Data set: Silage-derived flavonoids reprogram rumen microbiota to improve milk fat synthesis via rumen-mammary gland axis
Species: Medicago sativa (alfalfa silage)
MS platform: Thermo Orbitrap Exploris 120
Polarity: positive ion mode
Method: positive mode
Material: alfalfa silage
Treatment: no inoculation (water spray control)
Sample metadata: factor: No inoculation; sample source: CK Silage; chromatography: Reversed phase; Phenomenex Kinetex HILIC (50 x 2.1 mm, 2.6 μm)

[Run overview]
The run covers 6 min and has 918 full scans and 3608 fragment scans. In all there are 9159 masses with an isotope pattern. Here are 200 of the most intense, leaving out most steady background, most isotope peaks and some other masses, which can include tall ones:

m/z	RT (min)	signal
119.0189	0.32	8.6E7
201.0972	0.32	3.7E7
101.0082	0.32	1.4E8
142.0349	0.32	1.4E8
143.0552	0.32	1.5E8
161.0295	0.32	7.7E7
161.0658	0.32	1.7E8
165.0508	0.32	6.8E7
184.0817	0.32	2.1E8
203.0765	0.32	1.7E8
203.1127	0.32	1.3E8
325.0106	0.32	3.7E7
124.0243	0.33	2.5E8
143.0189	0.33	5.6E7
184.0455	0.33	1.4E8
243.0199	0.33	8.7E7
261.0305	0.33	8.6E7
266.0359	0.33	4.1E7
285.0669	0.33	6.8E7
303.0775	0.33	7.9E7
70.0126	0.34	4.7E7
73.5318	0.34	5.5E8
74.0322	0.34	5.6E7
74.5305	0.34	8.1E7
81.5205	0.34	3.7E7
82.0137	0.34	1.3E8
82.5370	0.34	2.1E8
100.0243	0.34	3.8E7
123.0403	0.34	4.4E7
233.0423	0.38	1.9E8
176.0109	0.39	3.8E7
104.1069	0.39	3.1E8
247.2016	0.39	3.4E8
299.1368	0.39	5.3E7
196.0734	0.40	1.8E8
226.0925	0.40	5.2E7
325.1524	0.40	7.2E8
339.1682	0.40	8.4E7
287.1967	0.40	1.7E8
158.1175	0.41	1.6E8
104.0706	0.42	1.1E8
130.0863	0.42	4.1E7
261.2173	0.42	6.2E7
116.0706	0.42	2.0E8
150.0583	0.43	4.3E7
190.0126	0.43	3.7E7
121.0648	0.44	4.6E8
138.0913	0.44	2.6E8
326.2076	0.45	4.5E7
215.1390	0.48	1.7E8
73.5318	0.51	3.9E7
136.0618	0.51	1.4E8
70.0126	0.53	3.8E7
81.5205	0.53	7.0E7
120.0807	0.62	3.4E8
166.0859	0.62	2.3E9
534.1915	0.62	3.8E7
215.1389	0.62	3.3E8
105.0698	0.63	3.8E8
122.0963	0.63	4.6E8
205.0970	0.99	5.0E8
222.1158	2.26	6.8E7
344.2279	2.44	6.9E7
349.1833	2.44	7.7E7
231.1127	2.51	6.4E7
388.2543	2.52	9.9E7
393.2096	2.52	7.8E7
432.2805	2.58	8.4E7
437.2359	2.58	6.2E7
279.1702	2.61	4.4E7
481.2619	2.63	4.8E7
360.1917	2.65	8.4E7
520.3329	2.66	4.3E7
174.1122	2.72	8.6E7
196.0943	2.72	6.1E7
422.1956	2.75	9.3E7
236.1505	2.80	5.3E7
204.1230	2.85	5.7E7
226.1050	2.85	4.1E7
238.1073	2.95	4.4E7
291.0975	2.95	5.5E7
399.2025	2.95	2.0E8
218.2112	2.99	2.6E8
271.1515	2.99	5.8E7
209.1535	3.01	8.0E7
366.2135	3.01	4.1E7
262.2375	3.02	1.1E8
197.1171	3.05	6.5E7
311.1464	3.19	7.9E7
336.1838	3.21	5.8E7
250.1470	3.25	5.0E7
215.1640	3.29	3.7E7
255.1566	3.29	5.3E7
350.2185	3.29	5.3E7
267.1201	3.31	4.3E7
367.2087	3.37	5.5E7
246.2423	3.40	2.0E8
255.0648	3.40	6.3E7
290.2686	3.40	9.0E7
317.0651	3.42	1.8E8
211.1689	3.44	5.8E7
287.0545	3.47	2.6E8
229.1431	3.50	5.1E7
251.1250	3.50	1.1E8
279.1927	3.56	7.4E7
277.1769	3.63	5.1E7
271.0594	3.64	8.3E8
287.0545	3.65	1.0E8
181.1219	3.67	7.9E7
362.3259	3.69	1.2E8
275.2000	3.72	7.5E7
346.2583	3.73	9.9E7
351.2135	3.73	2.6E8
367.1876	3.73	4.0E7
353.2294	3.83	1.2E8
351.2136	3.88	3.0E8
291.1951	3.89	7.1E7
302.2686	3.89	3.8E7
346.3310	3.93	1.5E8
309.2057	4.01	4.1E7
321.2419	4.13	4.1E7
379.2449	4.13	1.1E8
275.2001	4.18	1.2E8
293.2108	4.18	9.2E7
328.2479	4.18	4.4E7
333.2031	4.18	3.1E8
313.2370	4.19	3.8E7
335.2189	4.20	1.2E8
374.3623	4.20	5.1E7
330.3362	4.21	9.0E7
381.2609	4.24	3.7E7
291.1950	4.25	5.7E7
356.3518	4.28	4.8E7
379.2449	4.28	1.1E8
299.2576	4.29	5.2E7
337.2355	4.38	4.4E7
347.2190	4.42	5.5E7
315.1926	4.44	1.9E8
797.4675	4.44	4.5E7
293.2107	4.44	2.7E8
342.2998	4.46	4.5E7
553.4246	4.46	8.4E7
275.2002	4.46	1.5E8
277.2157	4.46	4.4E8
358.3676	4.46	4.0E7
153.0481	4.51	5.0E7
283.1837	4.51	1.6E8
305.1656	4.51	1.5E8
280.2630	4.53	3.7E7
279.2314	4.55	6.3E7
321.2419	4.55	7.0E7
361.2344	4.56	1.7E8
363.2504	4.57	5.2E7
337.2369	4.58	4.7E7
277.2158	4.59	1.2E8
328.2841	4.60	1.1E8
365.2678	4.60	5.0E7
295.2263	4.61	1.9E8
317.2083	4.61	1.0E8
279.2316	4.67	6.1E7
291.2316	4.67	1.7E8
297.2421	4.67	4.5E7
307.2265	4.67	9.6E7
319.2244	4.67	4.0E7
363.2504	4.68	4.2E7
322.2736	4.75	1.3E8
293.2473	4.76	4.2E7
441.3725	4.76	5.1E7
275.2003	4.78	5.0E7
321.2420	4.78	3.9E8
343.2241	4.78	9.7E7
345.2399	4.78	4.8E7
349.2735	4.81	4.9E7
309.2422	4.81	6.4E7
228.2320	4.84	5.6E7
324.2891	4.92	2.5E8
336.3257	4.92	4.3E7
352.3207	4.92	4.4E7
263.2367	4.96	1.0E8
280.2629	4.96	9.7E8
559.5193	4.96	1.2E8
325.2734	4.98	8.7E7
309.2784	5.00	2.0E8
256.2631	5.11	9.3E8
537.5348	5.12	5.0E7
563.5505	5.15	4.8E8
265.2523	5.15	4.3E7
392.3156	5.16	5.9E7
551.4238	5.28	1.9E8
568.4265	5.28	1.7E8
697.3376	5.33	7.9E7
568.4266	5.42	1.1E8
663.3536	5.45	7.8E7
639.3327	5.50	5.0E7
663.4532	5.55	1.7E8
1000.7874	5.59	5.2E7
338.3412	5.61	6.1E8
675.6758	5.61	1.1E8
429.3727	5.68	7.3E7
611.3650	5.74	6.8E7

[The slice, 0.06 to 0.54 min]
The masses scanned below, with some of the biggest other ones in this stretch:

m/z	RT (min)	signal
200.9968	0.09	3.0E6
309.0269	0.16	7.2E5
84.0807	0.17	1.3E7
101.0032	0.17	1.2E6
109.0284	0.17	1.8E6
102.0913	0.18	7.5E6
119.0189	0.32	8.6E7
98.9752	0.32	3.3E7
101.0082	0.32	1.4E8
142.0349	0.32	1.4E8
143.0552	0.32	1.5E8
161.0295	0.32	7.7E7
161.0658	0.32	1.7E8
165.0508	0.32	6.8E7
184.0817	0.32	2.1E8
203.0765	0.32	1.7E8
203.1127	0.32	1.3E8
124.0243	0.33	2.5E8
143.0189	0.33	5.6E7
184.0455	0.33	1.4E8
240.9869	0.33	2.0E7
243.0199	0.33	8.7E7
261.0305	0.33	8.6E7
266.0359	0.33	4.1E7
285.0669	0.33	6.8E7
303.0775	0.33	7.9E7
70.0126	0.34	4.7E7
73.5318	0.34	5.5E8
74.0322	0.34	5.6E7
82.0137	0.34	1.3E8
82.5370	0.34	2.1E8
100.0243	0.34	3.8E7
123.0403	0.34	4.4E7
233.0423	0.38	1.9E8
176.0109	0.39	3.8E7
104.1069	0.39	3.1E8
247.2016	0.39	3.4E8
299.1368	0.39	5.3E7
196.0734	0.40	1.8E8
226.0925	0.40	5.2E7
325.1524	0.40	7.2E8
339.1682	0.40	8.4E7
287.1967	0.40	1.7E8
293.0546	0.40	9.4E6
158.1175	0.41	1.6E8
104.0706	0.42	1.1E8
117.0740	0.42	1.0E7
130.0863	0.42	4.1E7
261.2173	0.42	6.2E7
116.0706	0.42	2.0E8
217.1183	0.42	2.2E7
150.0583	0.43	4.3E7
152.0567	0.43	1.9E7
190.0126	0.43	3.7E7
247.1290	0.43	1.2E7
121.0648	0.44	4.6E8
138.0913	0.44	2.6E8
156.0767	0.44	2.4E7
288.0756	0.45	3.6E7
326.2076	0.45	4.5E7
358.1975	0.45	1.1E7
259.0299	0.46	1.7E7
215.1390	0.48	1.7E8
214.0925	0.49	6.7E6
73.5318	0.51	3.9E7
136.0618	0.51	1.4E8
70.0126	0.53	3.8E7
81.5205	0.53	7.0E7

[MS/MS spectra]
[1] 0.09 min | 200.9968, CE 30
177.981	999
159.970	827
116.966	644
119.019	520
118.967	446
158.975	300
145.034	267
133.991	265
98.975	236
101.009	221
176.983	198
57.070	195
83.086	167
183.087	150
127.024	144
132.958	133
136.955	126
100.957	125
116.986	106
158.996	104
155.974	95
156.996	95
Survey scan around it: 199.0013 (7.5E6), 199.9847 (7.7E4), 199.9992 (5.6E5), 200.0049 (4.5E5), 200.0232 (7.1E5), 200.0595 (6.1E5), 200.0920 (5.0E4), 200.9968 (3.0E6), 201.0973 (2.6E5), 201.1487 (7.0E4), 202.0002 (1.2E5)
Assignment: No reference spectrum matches. Formula: undetermined.

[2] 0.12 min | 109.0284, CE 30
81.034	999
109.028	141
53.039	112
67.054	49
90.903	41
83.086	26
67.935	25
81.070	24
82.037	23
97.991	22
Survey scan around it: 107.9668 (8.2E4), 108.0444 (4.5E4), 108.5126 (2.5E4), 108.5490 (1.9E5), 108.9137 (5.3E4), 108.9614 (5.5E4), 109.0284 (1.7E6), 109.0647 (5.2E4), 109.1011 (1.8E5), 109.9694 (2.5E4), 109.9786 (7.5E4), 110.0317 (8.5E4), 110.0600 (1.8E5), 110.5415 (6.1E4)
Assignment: Ion formula C6H5O2+; adduct and structure open. (p = 1.00).
Peaks:
53.039 C4H5+ (loss of C2O2)
81.034 C5H5O+ (loss of CO)
109.028 precursor
Ranked candidates:
0.27 1,4-benzoquinone, O=C1C=CC(=O)C=C1 as [M+H]+
0.10 5-Hydroxymethyl-2-furancarboxaldehyde, O=Cc1ccc(CO)o1 as [M+H-H2O]+
0.06 1,2-Benzoquinone, O=C1C=CC=CC1=O as [M+H]+
0.57 none of these

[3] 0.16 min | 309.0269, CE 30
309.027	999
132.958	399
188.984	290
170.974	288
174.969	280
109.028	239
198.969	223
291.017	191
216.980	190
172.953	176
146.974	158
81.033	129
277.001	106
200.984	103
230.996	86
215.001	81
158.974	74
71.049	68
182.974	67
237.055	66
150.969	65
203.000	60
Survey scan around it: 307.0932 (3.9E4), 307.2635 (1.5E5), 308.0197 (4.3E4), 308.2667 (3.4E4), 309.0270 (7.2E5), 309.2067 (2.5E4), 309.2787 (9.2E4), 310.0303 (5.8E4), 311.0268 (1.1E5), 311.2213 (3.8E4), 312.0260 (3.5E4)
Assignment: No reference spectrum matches. Formula: undetermined. Losses from the precursor: H2O to 291.017, CH4O to 277.001, C6H10O5 to 146.974. Low-mass fragments fit 109.028 C6H5O2+, 81.033 C5H5O+, 71.049 C4H7O+.

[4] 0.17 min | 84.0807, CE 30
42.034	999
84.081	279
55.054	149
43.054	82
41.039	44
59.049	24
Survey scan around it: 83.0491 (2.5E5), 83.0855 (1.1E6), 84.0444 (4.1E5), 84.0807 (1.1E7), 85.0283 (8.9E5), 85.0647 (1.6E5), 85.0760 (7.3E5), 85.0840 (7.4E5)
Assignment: Ion formula C5H10N+; adduct and structure open. (p = 0.99). Class: Organonitrogen compounds.
Peaks:
41.039 C3H5+ (loss of C2H5N)
42.034 C2H4N+ (loss of C3H6)
43.054 C3H7+ (loss of C2H3N)
55.054 C4H7+ (loss of CH3N)
84.081 precursor

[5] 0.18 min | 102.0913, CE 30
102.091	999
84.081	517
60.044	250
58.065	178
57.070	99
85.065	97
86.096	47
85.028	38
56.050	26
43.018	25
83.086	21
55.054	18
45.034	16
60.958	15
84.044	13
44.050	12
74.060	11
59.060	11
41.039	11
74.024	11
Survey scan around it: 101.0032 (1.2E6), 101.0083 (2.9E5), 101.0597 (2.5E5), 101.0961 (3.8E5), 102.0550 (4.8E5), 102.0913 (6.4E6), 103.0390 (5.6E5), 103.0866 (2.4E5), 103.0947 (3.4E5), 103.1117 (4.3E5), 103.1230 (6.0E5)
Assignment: Ion formula C5H12NO+; adduct and structure open. (p = 0.98).
Peaks:
43.018 C2H3O+ (loss of C3H9N)
56.050 C3H6N+ (loss of C2H6O)
57.070 C4H9+ (loss of CH3NO)
58.065 C3H8N+ (loss of C2H4O)
60.044 C2H6NO+ (loss of C3H6)
84.081 C5H10N+ (loss of H2O)
85.065 C5H9O+ (loss of NH3)
102.091 precursor

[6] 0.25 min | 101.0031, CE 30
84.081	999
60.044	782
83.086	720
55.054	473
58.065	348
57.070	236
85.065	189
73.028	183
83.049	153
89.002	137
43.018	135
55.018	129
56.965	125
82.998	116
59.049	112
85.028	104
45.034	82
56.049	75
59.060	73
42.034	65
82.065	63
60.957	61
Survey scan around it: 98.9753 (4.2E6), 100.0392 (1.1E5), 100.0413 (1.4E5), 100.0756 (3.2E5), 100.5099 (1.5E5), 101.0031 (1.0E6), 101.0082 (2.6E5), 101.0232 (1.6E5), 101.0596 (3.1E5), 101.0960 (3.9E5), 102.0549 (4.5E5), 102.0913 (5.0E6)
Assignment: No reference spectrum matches. Formula: undetermined. The spectrum may be mixed.

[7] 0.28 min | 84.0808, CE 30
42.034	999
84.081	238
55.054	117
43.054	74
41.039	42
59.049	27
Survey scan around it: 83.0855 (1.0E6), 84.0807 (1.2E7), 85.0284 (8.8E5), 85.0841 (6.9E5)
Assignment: Ion formula C5H10N+; adduct and structure open. (p = 0.99). Class: Organonitrogen compounds.
Peaks:
41.039 C3H5+ (loss of C2H5N)
42.034 C2H4N+ (loss of C3H6)
43.054 C3H7+ (loss of C2H3N)
55.054 C4H7+ (loss of CH3N)
84.081 precursor

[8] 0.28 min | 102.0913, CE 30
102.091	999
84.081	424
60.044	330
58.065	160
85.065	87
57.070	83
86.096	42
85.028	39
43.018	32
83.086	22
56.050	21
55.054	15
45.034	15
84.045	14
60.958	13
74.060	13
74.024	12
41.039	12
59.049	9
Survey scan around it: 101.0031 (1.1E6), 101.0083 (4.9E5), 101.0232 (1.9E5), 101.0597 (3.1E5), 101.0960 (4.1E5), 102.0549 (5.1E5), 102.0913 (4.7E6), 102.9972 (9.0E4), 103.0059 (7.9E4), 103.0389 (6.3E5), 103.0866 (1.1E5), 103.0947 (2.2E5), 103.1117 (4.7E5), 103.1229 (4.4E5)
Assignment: Ion formula C5H12NO+; adduct and structure open. (p = 0.98).
Peaks:
43.018 C2H3O+ (loss of C3H9N)
56.050 C3H6N+ (loss of C2H6O)
57.070 C4H9+ (loss of CH3NO)
58.065 C3H8N+ (loss of C2H4O)
60.044 C2H6NO+ (loss of C3H6)
84.081 C5H10N+ (loss of H2O)
85.065 C5H9O+ (loss of NH3)
102.091 precursor

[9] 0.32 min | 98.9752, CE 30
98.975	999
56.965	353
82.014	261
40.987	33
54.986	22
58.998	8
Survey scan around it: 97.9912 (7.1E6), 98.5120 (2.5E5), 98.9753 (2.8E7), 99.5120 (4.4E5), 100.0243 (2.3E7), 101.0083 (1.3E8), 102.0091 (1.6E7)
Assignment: Reads as inorganic or metal-containing ion. (p = 0.80)

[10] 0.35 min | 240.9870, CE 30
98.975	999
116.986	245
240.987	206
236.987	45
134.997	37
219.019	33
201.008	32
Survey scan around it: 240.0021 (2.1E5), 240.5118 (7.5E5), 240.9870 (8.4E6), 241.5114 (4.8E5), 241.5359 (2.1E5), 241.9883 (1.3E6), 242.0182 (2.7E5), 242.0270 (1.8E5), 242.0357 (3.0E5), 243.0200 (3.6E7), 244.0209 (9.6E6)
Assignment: Reads as inorganic or metal-containing ion. (p = 0.80)

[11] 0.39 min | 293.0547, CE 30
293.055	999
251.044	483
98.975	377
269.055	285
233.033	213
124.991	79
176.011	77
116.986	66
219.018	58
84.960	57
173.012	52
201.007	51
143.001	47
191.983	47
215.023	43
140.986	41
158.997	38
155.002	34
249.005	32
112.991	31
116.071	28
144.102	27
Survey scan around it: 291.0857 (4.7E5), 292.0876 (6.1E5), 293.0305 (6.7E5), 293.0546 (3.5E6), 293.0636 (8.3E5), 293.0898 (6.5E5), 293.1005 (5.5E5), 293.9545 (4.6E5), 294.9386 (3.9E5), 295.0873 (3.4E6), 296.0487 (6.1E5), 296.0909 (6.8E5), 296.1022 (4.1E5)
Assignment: Reads as calcium adduct ion (CaC9H17O8+). (p = 0.84)

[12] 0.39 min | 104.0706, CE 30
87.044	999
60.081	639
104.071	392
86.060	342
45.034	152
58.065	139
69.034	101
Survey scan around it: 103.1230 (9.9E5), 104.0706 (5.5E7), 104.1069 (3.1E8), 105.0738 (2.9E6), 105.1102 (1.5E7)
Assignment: [M+H]+ of C4H9NO2; best candidate, uncertain: gamma-Aminobutyric acid, NCCCC(=O)O. (p = 0.58) The spectrum may be mixed.
Peaks:
45.034 C2H5O+ (loss of C2H5NO)
58.065 C3H8N+ (loss of CH2O2)
60.081 C3H10N+ (loss of CO2)
69.034 C4H5O+ (loss of H2O + NH3)
86.060 C4H8NO+ (loss of H2O)
87.044 C4H7O2+ (loss of NH3)
104.071 precursor
Ranked candidates for C4H9NO2 [M+H]+:
0.58 gamma-Aminobutyric acid, NCCCC(=O)O
0.04 3-Aminobutanoic acid, CC(N)CC(=O)O
0.38 none of these

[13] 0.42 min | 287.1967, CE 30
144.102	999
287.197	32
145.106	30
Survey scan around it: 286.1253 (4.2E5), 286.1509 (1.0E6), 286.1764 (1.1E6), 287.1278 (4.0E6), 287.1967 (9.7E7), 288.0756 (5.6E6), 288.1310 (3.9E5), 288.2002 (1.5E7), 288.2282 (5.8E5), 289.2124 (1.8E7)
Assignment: Ion formula C14H27N2O4+; adduct and structure open. (p = 0.98). Class: Carboxylic acids and derivatives.
Peaks:
144.102 C7H14NO2+
287.197 precursor

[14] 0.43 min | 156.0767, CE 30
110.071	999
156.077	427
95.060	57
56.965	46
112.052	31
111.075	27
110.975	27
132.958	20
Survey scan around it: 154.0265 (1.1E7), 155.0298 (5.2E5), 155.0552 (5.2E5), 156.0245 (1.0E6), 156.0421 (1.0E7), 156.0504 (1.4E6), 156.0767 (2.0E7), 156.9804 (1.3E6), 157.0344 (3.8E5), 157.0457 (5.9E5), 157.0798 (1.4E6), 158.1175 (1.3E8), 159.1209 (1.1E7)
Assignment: Ion formula C6H10N3O2+; adduct and structure open. (p = 1.00). Class: Carboxylic acids and derivatives. May be an in-source fragment.
Peaks:
95.060 C5H7N2+ (loss of CH3NO2)
110.071 C5H8N3+ (loss of CH2O2)
156.077 precursor

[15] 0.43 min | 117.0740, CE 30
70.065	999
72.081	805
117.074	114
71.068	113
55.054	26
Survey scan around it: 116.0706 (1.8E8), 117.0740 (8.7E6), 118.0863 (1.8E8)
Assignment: Likely Proline, O=C(O)C1CCCN1 (C5H9NO2, [M+H]+). (p = 0.72) Class: Carboxylic acids and derivatives. The selected precursor is its M+1 isotope peak.

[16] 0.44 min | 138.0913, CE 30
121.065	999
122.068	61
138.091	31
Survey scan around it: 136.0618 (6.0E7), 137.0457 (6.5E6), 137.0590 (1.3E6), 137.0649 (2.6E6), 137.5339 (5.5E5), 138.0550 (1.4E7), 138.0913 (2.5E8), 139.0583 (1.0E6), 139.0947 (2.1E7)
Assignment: Ion formula C8H12NO+; adduct and structure open. (p = 1.00).
Peaks:
121.065 C8H9O+ (loss of NH3)
138.091 precursor

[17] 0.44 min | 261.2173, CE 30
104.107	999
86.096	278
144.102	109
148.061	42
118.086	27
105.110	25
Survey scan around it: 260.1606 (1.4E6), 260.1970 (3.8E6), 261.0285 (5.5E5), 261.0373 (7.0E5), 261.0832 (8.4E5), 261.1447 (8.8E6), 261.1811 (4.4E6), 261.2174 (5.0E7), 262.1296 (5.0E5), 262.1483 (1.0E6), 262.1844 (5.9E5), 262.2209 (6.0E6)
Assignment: Ion C13H29N2O3+; neutral C13H28N2O3, RDBE 1; structure open.
Peaks:
86.096 C5H12N+
104.107 C5H14NO+
144.102 C7H14NO2+

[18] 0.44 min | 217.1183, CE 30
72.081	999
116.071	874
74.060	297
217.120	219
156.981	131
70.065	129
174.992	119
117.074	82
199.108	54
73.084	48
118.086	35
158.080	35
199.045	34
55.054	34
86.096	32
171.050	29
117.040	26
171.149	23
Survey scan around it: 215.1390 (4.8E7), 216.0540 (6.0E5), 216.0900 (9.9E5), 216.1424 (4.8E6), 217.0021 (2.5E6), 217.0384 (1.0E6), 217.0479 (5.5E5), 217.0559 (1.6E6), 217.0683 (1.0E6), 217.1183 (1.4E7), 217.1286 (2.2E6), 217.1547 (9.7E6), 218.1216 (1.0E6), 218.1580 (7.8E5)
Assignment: C9H17N2O4+; most likely C9H16N2O4 as [M+H]+. No structure assigned. (p = 0.98). Class: Carboxylic acids and derivatives.
Peaks:
70.065 C4H8N+
72.081 C4H10N+
74.060 C3H8NO+
116.071 C5H10NO2+
199.108 C9H15N2O3+ (loss of H2O)
217.120 precursor

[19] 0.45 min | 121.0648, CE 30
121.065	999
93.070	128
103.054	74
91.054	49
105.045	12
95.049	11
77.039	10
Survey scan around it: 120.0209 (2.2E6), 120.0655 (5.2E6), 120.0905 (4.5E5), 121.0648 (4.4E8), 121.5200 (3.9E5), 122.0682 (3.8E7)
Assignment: Comes out with scan 16, whose fragments include this mass, so it may be a piece formed before the scan. Going by this scan only: Ion formula C8H9O+; adduct and structure open. (p = 1.00).
Peaks:
77.039 C6H5+ (loss of C2H4O)
91.054 C7H7+ (loss of CH2O)
93.070 C7H9+ (loss of CO)
95.049 C6H7O+ (loss of C2H2)
103.054 C8H7+ (loss of H2O)
121.065 precursor

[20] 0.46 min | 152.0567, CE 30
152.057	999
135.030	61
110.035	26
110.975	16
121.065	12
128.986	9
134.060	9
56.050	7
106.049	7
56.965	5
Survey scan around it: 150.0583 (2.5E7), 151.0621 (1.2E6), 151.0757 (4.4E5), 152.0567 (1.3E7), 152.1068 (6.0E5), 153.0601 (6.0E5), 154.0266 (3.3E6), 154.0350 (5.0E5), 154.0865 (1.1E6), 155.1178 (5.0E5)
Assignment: Ion formula C5H6N5O+; adduct and structure open. (p = 1.00).
Peaks:
56.050 C3H6N+ (loss of C2N4O)
110.035 C4H4N3O+ (loss of CH2N2)
135.030 C5H3N4O+ (loss of NH3)
152.057 precursor

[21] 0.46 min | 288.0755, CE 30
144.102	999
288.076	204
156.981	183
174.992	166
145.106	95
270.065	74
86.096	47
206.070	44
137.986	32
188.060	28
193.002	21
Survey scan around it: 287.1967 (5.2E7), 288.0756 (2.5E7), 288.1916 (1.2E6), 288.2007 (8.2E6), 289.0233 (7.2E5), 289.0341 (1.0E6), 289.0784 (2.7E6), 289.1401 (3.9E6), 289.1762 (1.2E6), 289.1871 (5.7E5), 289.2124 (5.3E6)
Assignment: Level 4: C8H20NO6P2+.
Peaks:
86.096 C5H12N+
144.102 C7H14NO2+
156.981 C2H7O4P2+
174.992 C2H9O5P2+
206.070 C4H18NO4P2+ (loss of C4H2O2)
270.065 C8H18NO5P2+ (loss of H2O)
288.076 precursor

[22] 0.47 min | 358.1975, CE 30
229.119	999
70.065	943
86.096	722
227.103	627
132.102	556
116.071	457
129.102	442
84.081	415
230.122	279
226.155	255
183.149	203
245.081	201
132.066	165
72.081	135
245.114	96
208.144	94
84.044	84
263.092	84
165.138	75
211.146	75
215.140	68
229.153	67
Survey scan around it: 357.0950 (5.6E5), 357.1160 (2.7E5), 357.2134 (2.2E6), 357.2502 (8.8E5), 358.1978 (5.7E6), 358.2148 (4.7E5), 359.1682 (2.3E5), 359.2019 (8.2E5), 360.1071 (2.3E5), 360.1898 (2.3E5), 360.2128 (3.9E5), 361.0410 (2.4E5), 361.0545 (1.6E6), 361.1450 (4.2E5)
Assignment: Best ion formula, uncertain: C16H28N3O6+. (p = 0.80).
Peaks:
70.065 C4H8N+
72.081 C4H10N+
84.044 C4H6NO+
84.081 C5H10N+
86.096 C5H12N+
116.071 C5H10NO2+
129.102 C6H13N2O+
132.066 C5H10NO3+
132.102 C6H14NO2+
165.138 C10H17N2+
183.149 C10H19N2O+
208.144 C11H18N3O+
215.140 C10H19N2O3+
226.155 C11H20N3O2+
227.103 C10H15N2O4+
229.119 C10H17N2O4+
245.114 C10H17N2O5+
Ranked candidates for C16H27N3O6 [M+H]+:
0.19 Pro-Glu-Ile, CCC(C)C(NC(=O)C(CCC(=O)O)NC(=O)C1CCCN1)C(=O)O
0.12 Ile-Pro-Glu, CCC(C)C(N)C(=O)N1CCCC1C(=O)NC(CCC(=O)O)C(=O)O
0.06 Leu-Pro-Glu, CC(C)CC(N)C(=O)N1CCCC1C(=O)NC(CCC(=O)O)C(=O)O
0.04 Leu-Glu-Pro, CC(C)CC(N)C(=O)NC(CCC(=O)O)C(=O)N1CCCC1C(=O)O
0.59 none of these

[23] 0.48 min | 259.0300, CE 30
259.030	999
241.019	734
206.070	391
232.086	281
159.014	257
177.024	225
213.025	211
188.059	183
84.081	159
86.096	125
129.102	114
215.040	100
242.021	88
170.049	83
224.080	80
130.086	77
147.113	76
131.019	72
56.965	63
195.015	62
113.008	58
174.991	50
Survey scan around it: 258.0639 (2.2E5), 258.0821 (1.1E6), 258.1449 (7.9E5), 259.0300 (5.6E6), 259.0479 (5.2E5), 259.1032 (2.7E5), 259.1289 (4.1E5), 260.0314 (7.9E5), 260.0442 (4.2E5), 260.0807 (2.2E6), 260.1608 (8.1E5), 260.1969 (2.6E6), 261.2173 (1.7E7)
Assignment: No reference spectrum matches. Formula: undetermined. Losses from the precursor: H2O to 241.019, CO2 to 215.040, CH2O2 to 213.025.

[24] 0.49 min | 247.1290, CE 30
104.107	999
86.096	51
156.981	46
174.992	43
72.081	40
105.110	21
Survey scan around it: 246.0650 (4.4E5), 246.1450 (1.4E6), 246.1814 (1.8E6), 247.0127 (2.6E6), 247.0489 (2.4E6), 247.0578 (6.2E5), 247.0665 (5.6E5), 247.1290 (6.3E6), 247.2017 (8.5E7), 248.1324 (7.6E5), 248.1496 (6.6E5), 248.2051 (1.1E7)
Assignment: C10H19N2O5+; most likely C10H18N2O5 as [M+H]+. No structure assigned. (p = 0.73) Class: Carboxylic acids and derivatives. The spectrum may be mixed.
Peaks:
86.096 C5H12N+
104.107 C5H14NO+

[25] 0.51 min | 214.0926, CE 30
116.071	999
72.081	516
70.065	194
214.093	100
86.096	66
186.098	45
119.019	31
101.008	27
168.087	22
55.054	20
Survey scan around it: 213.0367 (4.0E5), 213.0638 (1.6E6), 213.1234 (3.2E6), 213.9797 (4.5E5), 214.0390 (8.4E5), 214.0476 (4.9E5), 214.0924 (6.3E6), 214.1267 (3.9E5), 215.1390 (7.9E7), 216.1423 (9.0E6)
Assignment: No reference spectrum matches. Candidate ion formulas, none certain: C6H16NO7+ 0.81. Under C6H16NO7+: peaks explained: 116.071 C5H10NO2+, 72.081 C4H10N+, 70.065 C4H8N+.

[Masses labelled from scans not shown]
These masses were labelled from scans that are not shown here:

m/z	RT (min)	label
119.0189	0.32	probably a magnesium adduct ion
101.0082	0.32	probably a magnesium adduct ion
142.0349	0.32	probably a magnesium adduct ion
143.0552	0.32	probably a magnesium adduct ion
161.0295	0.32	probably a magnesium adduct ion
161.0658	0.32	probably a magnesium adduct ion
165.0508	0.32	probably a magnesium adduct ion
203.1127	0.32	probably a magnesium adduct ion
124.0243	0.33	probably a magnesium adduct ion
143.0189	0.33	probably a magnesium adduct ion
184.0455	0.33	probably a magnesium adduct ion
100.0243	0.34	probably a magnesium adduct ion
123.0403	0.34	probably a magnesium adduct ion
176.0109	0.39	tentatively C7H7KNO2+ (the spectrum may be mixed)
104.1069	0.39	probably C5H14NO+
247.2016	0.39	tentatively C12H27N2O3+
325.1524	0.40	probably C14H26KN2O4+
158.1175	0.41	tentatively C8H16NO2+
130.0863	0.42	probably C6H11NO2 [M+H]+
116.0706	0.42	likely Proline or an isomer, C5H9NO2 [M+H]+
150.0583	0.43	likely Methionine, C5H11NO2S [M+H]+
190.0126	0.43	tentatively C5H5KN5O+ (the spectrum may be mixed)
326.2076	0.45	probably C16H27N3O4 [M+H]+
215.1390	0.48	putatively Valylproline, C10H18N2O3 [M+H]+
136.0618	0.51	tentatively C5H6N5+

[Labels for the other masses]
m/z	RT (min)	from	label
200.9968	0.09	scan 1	not assigned
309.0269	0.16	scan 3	not assigned
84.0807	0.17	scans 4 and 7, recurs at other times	C5H10N+ (perhaps background, or a peak's tail)
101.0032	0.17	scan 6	not assigned
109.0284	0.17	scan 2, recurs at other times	C6H5O2+ (perhaps background, or a peak's tail)
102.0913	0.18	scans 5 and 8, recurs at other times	C5H12NO+ (perhaps background, or a peak's tail)
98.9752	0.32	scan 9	probably an inorganic or metal-containing ion
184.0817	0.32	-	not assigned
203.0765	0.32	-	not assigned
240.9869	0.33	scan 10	probably an inorganic or metal-containing ion
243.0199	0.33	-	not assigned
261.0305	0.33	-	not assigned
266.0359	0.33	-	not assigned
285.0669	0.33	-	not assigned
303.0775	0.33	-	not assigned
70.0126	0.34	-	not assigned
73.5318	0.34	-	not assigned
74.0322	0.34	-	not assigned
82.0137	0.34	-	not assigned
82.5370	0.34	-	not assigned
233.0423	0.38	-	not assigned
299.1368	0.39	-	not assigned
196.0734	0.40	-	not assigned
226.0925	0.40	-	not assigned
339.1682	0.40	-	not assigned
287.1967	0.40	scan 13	C14H27N2O4+
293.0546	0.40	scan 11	probably a calcium adduct ion
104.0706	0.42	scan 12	tentatively gamma-Aminobutyric acid, C4H9NO2 [M+H]+ (the spectrum may be mixed)
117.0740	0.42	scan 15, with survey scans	probably an isotope peak of 116.0706
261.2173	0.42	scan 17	C13H29N2O3+
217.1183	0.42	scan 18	probably C9H16N2O4 [M+H]+
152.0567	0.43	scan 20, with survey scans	probably an isotope peak of 150.0583, and not the ion that its scan alone suggests
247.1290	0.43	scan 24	probably C10H18N2O5 [M+H]+ (the spectrum may be mixed)
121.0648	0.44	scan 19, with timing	C8H9O+, probably an in-source fragment of the molecule that gives 138.0913 (C8H12NO+)
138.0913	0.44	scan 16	C8H12NO+
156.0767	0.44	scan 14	C6H10N3O2+
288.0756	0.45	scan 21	C8H20NO6P2+
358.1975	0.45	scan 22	tentatively C16H28N3O6+
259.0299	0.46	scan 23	not assigned
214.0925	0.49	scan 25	not assigned
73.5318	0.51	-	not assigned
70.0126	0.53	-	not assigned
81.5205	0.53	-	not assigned